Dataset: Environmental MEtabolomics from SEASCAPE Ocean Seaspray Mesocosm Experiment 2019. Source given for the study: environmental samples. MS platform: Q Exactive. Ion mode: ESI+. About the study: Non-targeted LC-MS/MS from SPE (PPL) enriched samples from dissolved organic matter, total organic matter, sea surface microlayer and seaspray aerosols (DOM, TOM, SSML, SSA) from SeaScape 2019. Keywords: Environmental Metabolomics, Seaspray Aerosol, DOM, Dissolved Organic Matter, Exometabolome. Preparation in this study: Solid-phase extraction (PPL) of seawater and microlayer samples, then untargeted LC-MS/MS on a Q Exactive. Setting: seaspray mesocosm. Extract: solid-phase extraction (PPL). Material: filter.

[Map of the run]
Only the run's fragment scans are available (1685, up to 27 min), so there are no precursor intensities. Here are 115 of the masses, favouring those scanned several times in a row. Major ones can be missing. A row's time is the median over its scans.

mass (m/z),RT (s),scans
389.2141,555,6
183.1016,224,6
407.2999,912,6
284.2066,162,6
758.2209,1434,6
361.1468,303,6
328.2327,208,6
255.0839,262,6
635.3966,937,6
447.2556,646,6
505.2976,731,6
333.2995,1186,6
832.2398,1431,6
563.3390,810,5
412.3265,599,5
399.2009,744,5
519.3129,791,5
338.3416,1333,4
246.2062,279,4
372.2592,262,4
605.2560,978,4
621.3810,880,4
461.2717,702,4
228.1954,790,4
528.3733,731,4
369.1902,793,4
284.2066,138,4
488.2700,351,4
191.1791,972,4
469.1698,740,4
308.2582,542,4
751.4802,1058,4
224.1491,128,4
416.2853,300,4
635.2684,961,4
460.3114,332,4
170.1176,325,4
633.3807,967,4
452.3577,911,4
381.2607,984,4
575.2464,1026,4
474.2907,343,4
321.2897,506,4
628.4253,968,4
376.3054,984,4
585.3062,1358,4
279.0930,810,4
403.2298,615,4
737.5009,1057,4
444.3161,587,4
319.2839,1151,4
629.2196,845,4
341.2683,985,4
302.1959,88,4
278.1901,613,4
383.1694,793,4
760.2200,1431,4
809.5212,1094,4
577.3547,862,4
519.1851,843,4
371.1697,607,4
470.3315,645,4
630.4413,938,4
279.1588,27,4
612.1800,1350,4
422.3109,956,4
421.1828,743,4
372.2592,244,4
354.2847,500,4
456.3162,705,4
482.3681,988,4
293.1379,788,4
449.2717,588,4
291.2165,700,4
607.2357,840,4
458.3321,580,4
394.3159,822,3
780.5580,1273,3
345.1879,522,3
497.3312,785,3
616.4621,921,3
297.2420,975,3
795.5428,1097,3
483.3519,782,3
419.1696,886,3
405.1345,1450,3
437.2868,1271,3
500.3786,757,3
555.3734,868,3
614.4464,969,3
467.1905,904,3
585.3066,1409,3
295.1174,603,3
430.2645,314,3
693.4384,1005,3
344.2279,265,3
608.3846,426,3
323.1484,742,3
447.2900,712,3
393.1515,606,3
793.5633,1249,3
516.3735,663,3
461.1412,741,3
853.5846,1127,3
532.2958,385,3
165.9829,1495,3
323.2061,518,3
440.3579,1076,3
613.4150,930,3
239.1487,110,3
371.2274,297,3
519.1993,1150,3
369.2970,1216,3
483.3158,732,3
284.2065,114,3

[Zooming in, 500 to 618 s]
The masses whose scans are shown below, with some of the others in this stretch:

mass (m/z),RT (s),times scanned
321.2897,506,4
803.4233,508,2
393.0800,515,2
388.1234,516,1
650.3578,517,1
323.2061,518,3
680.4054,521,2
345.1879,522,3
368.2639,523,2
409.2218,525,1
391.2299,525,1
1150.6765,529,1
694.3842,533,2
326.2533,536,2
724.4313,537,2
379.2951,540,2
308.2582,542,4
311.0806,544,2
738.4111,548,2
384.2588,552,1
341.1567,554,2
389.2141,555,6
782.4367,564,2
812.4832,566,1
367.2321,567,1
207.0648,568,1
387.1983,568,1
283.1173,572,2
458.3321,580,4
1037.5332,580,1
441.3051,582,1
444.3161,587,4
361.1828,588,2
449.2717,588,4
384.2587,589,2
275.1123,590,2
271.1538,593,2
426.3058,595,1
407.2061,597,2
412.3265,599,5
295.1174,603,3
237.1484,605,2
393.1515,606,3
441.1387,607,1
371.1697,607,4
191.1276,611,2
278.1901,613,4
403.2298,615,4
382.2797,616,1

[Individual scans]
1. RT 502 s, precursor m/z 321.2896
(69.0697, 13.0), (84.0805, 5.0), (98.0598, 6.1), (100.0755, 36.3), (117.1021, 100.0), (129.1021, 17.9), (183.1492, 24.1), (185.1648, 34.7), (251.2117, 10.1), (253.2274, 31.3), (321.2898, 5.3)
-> Tentative composition C20H37N2O+. (p = 0.84).
Assigned peaks: 69.0697 = C5H9+ | 84.0805 = C5H10N+ | 98.0598 = C5H8NO+ | 100.0755 = C5H10NO+ | 117.1021 = C5H13N2O+ | 129.1021 = C6H13N2O+ | 183.1492 = C10H19N2O+ | 185.1648 = C10H21N2O+ | 251.2117 = C15H27N2O+ loss of C5H10 | 253.2274 = C15H29N2O+ loss of C5H8 | 321.2898 = precursor

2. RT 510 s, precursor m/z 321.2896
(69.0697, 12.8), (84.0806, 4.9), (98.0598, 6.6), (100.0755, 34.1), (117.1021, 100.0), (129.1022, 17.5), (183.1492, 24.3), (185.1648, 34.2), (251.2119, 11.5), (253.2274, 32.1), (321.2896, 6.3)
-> Tentative composition C20H37N2O+. (p = 0.84).
Assigned peaks: 69.0697 = C5H9+ | 84.0806 = C5H10N+ | 98.0598 = C5H8NO+ | 100.0755 = C5H10NO+ | 117.1021 = C5H13N2O+ | 129.1022 = C6H13N2O+ | 183.1492 = C10H19N2O+ | 185.1648 = C10H21N2O+ | 251.2119 = C15H27N2O+ loss of C5H10 | 253.2274 = C15H29N2O+ loss of C5H8 | 321.2896 = precursor

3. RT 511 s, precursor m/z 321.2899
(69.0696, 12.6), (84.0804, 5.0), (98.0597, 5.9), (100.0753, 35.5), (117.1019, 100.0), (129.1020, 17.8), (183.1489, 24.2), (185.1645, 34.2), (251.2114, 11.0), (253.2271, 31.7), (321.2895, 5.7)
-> Tentative composition C20H37N2O+. (p = 0.84).
Assigned peaks: 69.0696 = C5H9+ | 84.0804 = C5H10N+ | 98.0597 = C5H8NO+ | 100.0753 = C5H10NO+ | 117.1019 = C5H13N2O+ | 129.1020 = C6H13N2O+ | 183.1489 = C10H19N2O+ | 185.1645 = C10H21N2O+ | 251.2114 = C15H27N2O+ loss of C5H10 | 253.2271 = C15H29N2O+ loss of C5H8 | 321.2895 = precursor

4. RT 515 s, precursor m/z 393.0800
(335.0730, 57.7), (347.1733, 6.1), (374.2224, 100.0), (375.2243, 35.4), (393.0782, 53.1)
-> Tentative composition C16H18NaO10+. Another ion of the same compound would help confirm this.

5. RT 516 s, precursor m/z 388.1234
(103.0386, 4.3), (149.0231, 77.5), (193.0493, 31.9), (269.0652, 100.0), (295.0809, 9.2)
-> Likely formula C16H18O10 ([M+NH4]+, ion C16H22NO10+). (p = 0.97).
Assigned peaks: 103.0386 = C4H7O3+ | 149.0231 = C8H5O3+ | 193.0493 = C10H9O4+ | 269.0652 = C12H13O7+ | 295.0809 = C14H15O7+ loss of C2H7NO3

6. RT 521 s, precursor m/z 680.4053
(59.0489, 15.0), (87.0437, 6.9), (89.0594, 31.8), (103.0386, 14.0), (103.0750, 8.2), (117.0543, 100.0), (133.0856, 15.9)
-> [M+NH4]+ of C29H58O16; best candidate, uncertain: COC(=O)COCCOCCOCCOCCOCCOCCOCCOCCOCCOCCOCCOCCOCCO. (p = 0.67).
Possible structures for C29H58O16 [M+NH4]+ (probability): 0.67 COC(=O)COCCOCCOCCOCCOCCOCCOCCOCCOCCOCCOCCOCCOCCO | 0.03 O=C(O)CCOCCOCCOCCOCCOCCOCCOCCOCCOCCOCCOCCOCCOCCO | 0.30 something else
Assigned peaks: 59.0489 = C3H7O+ | 87.0437 = C4H7O2+ | 89.0594 = C4H9O2+ | 103.0386 = C4H7O3+ | 103.0750 = C5H11O2+ | 117.0543 = C5H9O3+ | 133.0856 = C6H13O3+

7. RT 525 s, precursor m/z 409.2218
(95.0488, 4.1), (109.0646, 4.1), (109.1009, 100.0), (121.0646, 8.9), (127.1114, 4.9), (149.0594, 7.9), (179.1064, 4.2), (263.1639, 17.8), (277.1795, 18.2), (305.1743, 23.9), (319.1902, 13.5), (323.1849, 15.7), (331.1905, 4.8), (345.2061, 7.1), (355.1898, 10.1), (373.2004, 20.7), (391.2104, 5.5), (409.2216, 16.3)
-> Ion formula C22H33O7+; adduct and structure open. (p = 0.97).
Assigned peaks: 95.0488 = C6H7O+ | 109.0646 = C7H9O+ | 109.1009 = C8H13+ | 121.0646 = C8H9O+ | 127.1114 = C8H15O+ | 149.0594 = C9H9O2+ | 179.1064 = C11H15O2+ | 263.1639 = C16H23O3+ | 277.1795 = C17H25O3+ | 305.1743 = C18H25O4+ | 319.1902 = C19H27O4+ loss of C3H6O3 | 323.1849 = C18H27O5+ loss of C4H6O2 | 331.1905 = C20H27O4+ loss of C2H6O3 | 345.2061 = C21H29O4+ loss of CH2O2 + H2O | 355.1898 = C22H27O4+ loss of 3 H2O | 373.2004 = C22H29O5+ loss of 2 H2O | 391.2104 = C22H31O6+ loss of H2O | 409.2216 = precursor

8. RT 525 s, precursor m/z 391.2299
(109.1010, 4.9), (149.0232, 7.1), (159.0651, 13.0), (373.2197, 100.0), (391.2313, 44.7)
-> Precursor loses H2O to 373.2197. By mass alone: 159.0651 C7H11O4+. Formula candidates: C23H35O3S+ 0.33.

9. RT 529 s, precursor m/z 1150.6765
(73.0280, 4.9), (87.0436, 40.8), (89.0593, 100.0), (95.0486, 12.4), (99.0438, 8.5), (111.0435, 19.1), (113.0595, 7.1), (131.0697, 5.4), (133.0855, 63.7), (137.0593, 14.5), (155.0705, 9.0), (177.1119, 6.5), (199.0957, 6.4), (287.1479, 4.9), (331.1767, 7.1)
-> By mass alone: 137.0593 C8H9O2+, 133.0855 C6H13O3+, 131.0697 C6H11O3+, 113.0595 C6H9O2+, 111.0435 C6H7O2+, 99.0438 C5H7O2+, 95.0486 C6H7O+, 89.0593 C4H9O2+, 87.0436 C4H7O2+. Possible markers: 133.0855 (polyethylene glycol unit), 89.0593 (polyethylene glycol unit).

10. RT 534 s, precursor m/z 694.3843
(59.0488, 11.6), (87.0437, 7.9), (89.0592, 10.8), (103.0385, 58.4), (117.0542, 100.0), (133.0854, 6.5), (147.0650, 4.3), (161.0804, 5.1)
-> [M+NH4]+ of C29H56O17; best candidate, uncertain: COC(=O)COCCOCCOCCOCCOCCOCCOCCOCCOCCOCCOCCOCCOCC(=O)O. (p = 0.62).
Possible structures for C29H56O17 [M+NH4]+ (probability): 0.62 COC(=O)COCCOCCOCCOCCOCCOCCOCCOCCOCCOCCOCCOCCOCC(=O)O | 0.38 something else
Assigned peaks: 59.0488 = C3H7O+ | 87.0437 = C4H7O2+ | 89.0592 = C4H9O2+ | 103.0385 = C4H7O3+ | 117.0542 = C5H9O3+ | 133.0854 = C6H13O3+ | 147.0650 = C6H11O4+ | 161.0804 = C7H13O4+

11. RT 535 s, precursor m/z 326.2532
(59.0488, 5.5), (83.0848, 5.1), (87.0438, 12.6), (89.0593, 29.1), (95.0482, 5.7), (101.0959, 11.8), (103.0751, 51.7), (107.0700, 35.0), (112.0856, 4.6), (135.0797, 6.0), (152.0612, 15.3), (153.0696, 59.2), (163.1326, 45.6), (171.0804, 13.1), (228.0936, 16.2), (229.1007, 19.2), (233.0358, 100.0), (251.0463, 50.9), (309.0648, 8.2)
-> Likely formula C15H32O6 ([M+NH4]+, ion C15H36NO6+).

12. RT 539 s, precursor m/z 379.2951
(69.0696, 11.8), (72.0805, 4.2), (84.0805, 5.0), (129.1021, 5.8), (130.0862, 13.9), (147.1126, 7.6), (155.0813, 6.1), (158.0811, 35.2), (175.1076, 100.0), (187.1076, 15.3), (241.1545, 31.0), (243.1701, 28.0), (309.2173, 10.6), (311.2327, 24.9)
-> Likely formula C22H38N2O3 ([M+H]+, ion C22H39N2O3+). (p = 0.86).
Assigned peaks: 69.0696 = C5H9+ | 72.0805 = C4H10N+ | 84.0805 = C5H10N+ | 129.1021 = C6H13N2O+ | 130.0862 = C6H12NO2+ | 147.1126 = C6H15N2O2+ | 155.0813 = C7H11N2O2+ | 158.0811 = C7H12NO3+ | 175.1076 = C7H15N2O3+ | 187.1076 = C8H15N2O3+ | 241.1545 = C12H21N2O3+ | 243.1701 = C12H23N2O3+ | 309.2173 = C17H29N2O3+ loss of C5H10 | 311.2327 = C17H31N2O3+ loss of C5H8

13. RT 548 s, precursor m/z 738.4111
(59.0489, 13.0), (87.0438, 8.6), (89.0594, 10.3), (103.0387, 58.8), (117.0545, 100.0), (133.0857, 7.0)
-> [M+NH4]+ of C31H60O18; best candidate, uncertain: COC(=O)COCCOCCOCCOCCOCCOCCOCCOCCOCCOCCOCCOCCOCCOCC(=O)O. (p = 0.54).
Possible structures for C31H60O18 [M+NH4]+ (probability): 0.54 COC(=O)COCCOCCOCCOCCOCCOCCOCCOCCOCCOCCOCCOCCOCCOCC(=O)O | 0.46 something else
Assigned peaks: 59.0489 = C3H7O+ | 87.0438 = C4H7O2+ | 89.0594 = C4H9O2+ | 103.0387 = C4H7O3+ | 117.0545 = C5H9O3+ | 133.0857 = C6H13O3+

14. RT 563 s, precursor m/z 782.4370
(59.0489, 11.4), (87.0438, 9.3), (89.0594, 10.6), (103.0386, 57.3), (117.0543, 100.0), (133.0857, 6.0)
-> [M+NH4]+ of C33H64O19; best candidate, uncertain: COC(=O)COCCOCCOCCOCCOCCOCCOCCOCCOCCOCCOCCOCCOCCOCCOCC(=O)O. (p = 0.66).
Possible structures for C33H64O19 [M+NH4]+ (probability): 0.66 COC(=O)COCCOCCOCCOCCOCCOCCOCCOCCOCCOCCOCCOCCOCCOCCOCC(=O)O | 0.34 something else
Assigned peaks: 59.0489 = C3H7O+ | 87.0438 = C4H7O2+ | 89.0594 = C4H9O2+ | 103.0386 = C4H7O3+ | 117.0543 = C5H9O3+ | 133.0857 = C6H13O3+

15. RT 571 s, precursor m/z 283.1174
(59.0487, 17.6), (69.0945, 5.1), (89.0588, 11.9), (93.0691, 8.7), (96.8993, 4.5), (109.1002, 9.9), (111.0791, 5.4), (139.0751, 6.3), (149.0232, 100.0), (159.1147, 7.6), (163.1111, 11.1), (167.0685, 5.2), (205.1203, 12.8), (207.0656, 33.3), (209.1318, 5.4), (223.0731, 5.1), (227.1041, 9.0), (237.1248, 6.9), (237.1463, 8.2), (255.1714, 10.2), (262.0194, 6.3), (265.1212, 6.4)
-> Likely formula C14H18O6 ([M+H]+, ion C14H19O6+). (p = 0.89). Class: Benzene and substituted derivatives.
Possible structures for C14H18O6 [M+H]+ (probability): 0.29 Bis(2-methoxyethyl) phthalate, COCCOC(=O)c1ccccc1C(=O)OCCOC | 0.20 bis(2-hydroxypropyl) benzene-1,2-dicarboxylate, CC(O)COC(=O)c1ccccc1C(=O)OCC(C)O | 0.10 bis(3-hydroxypropyl) benzene-1,2-dicarboxylate, O=C(OCCCO)c1ccccc1C(=O)OCCCO | 0.41 something else
Assigned peaks: 59.0487 = C3H7O+ | 89.0588 = C4H9O2+ | 93.0691 = C7H9+ | 109.1002 = C8H13+ | 139.0751 = C8H11O2+ | 149.0232 = C8H5O3+ | 163.1111 = C11H15O+ | 207.0656 = C11H11O4+ loss of C3H8O2

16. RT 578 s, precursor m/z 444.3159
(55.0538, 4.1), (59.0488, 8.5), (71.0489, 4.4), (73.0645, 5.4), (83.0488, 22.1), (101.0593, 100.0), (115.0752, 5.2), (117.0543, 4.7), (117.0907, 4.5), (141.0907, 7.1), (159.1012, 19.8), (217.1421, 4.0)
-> Likely formula C20H42O9 ([M+NH4]+, ion C20H46NO9+). (p = 0.85).
Assigned peaks: 55.0538 = C4H7+ | 59.0488 = C3H7O+ | 71.0489 = C4H7O+ | 73.0645 = C4H9O+ | 83.0488 = C5H7O+ | 101.0593 = C5H9O2+ | 115.0752 = C6H11O2+ | 117.0543 = C5H9O3+ | 117.0907 = C6H13O2+ | 141.0907 = C8H13O2+ | 159.1012 = C8H15O3+ | 217.1421 = C11H21O4+

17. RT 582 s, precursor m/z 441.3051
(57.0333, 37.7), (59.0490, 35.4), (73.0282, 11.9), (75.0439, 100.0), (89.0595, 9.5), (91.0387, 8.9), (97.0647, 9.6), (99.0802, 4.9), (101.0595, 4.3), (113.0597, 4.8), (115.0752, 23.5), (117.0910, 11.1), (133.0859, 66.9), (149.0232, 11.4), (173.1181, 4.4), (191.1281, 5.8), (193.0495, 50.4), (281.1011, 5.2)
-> Likely formula C21H44O9 ([M+H]+, ion C21H45O9+). (p = 0.96).
Possible structures for C21H44O9 [M+H]+ (probability): 0.13 CC(O)COC(C)COCC(COCC(C)OCC(C)O)OCC(C)OCC(C)O | 0.12 CC(CO)OCC(C)OCC(C)OCC(C)OCC(C)OCC(C)OCC(O)CO | 0.05 CC(O)COC(CO)COC(C)COC(C)COC(C)COC(C)COC(C)CO (in silico) | 0.04 CC(O)COC(C)COC(C)COC(C)COC(C)COC(C)COCC(O)CO | 0.66 something else
Assigned peaks: 57.0333 = C3H5O+ | 59.0490 = C3H7O+ | 73.0282 = C3H5O2+ | 75.0439 = C3H7O2+ | 89.0595 = C4H9O2+ | 91.0387 = C3H7O3+ | 97.0647 = C6H9O+ | 99.0802 = C6H11O+ | 101.0595 = C5H9O2+ | 113.0597 = C6H9O2+ | 115.0752 = C6H11O2+ | 117.0910 = C6H13O2+ | 133.0859 = C6H13O3+ | 149.0232 = C8H5O3+ | 191.1281 = C9H19O4+

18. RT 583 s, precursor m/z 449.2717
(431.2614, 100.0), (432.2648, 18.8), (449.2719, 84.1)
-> Elutes with scan 16, and the two masses fit one molecule, C20H42O9, as [M+NH4]+ there and [M+Na]+ here. So this ion is probably C20H42NaO9+.
Assigned peaks: 431.2614 = C20H40NaO8+ loss of H2O | 449.2719 = precursor

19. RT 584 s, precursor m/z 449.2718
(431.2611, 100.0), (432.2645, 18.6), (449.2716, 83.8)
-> Elutes with scan 16, and together they fit one molecule, C20H42O9, as [M+NH4]+ there and [M+Na]+ here. The ion is then C20H42NaO9+.
Assigned peaks: 431.2611 = C20H40NaO8+ loss of H2O | 449.2716 = precursor

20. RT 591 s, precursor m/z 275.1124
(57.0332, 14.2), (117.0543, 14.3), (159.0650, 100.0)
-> Tentative composition C12H19O7+. May be an in-source fragment. (p = 0.87).
Assigned peaks: 57.0332 = C3H5O+ | 117.0543 = C5H9O3+ | 159.0650 = C7H11O4+

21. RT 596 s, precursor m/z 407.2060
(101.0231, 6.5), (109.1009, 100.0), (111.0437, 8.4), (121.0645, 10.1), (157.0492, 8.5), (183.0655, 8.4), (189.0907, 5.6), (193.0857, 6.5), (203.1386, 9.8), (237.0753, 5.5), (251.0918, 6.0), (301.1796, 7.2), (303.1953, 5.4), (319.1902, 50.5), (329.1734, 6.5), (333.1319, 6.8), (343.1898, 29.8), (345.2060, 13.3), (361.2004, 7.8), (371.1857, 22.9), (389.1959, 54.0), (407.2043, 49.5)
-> Likely formula C22H30O7 ([M+H]+, ion C22H31O7+). (p = 0.91).
Assigned peaks: 101.0231 = C4H5O3+ | 109.1009 = C8H13+ | 111.0437 = C6H7O2+ | 121.0645 = C8H9O+ | 157.0492 = C7H9O4+ | 183.0655 = C9H11O4+ | 189.0907 = C12H13O2+ | 193.0857 = C11H13O3+ | 237.0753 = C12H13O5+ | 251.0918 = C13H15O5+ | 301.1796 = C19H25O3+ | 303.1953 = C19H27O3+ | 319.1902 = C19H27O4+ loss of C3H4O3 | 329.1734 = C20H25O4+ loss of C2H6O3 | 333.1319 = C18H21O6+ loss of C4H10O | 343.1898 = C21H27O4+ loss of CH2O2 + H2O | 345.2060 = C21H29O4+ loss of CH2O3 | 361.2004 = C21H29O5+ loss of CH2O2 | 389.1959 = C22H29O6+ loss of H2O | 407.2043 = precursor

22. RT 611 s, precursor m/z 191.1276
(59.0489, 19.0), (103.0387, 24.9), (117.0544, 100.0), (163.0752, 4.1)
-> Likely formula C9H18O4 ([M+H]+, ion C9H19O4+). (p = 0.94).
Assigned peaks: 59.0489 = C3H7O+ | 103.0387 = C4H7O3+ loss of C5H12O | 117.0544 = C5H9O3+ loss of C4H10O

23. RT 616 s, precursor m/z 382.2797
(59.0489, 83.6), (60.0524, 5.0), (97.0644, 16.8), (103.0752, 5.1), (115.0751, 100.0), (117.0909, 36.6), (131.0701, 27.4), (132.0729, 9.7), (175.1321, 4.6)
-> Likely formula C18H36O7 ([M+NH4]+, ion C18H40NO7+). (p = 0.96). Class: Organooxygen compounds.
Assigned peaks: 59.0489 = C3H7O+ | 97.0644 = C6H9O+ | 103.0752 = C5H11O2+ | 115.0751 = C6H11O2+ | 117.0909 = C6H13O2+ | 131.0701 = C6H11O3+ | 175.1321 = C9H19O3+

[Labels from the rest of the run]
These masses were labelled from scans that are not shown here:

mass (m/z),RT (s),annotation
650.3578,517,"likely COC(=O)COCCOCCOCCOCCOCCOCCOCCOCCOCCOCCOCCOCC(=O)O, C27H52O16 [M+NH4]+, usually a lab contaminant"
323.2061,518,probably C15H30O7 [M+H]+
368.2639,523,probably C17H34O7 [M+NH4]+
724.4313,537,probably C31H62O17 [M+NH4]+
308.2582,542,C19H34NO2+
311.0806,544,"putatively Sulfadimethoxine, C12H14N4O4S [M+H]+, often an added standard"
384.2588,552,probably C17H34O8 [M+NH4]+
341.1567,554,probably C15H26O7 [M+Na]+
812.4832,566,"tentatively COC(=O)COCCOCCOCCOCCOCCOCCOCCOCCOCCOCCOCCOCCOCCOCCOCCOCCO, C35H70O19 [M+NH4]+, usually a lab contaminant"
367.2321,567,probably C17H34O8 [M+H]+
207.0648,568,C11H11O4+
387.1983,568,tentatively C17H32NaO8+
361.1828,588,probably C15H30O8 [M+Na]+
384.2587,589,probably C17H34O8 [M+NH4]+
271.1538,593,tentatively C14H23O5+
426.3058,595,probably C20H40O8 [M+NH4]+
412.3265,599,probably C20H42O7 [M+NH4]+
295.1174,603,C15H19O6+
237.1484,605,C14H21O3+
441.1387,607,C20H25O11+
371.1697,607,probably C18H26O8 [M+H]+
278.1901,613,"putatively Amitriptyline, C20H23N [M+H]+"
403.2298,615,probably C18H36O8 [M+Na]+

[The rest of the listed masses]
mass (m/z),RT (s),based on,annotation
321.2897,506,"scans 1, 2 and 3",tentatively C20H37N2O+
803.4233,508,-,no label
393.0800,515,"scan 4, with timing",probably [M+Na]+ of the molecule that gives 388.1234 (C16H18O10)
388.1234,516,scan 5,probably C16H18O10 [M+NH4]+
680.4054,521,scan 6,"tentatively COC(=O)COCCOCCOCCOCCOCCOCCOCCOCCOCCOCCOCCOCCOCCO, C29H58O16 [M+NH4]+, usually a lab contaminant"
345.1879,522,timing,probably [M+Na]+ of the molecule that gives 323.2061 (C15H30O7)
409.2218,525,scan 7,C22H33O7+
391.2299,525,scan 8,no label
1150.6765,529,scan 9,no label
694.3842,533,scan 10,"tentatively COC(=O)COCCOCCOCCOCCOCCOCCOCCOCCOCCOCCOCCOCCOCC(=O)O, C29H56O17 [M+NH4]+, usually a lab contaminant"
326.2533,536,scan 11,probably C15H32O6 [M+NH4]+
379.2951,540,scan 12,probably C22H38N2O3 [M+H]+
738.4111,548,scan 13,"tentatively COC(=O)COCCOCCOCCOCCOCCOCCOCCOCCOCCOCCOCCOCCOCCOCC(=O)O, C31H60O18 [M+NH4]+, usually a lab contaminant"
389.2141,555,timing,probably [M+Na]+ of the molecule that gives 384.2588 (C17H34O8)
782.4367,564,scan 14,"tentatively COC(=O)COCCOCCOCCOCCOCCOCCOCCOCCOCCOCCOCCOCCOCCOCCOCC(=O)O, C33H64O19 [M+NH4]+, usually a lab contaminant"
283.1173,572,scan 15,probably C14H18O6 [M+H]+
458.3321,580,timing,probably [M+NH4]+ of the molecule that gives 441.3051 (C21H44O9)
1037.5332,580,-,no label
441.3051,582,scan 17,probably C21H44O9 [M+H]+
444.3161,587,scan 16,probably C20H42O9 [M+NH4]+
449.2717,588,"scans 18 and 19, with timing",probably [M+Na]+ of the molecule that gives 444.3161 (C20H42O9)
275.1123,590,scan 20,tentatively C12H19O7+
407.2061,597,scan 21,probably C22H30O7 [M+H]+
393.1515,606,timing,probably [M+Na]+ of the molecule that gives 371.1697 (C18H26O8)
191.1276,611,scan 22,probably C9H18O4 [M+H]+
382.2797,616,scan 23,probably C18H36O7 [M+NH4]+

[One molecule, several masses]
- At 516 s, 2 masses probably come from one molecule, C16H18O10: 388.1234 [M+NH4]+ and 393.0800 [M+Na]+.
- At 518 s, 2 masses probably come from one molecule, C15H30O7: 323.2061 [M+H]+ and 345.1879 [M+Na]+.
- At 552 s, 2 masses probably come from one molecule, C17H34O8: 384.2588 [M+NH4]+ and 389.2141 [M+Na]+.
- At 582 s, 2 masses probably come from one molecule, C21H44O9: 441.3051 [M+H]+ and 458.3321 [M+NH4]+.
- At 587 s, 2 masses probably come from one molecule, C20H42O9: 444.3161 [M+NH4]+ and 449.2717 [M+Na]+.
- At 607 s, 2 masses probably come from one molecule, C18H26O8: 371.1697 [M+H]+ and 393.1515 [M+Na]+.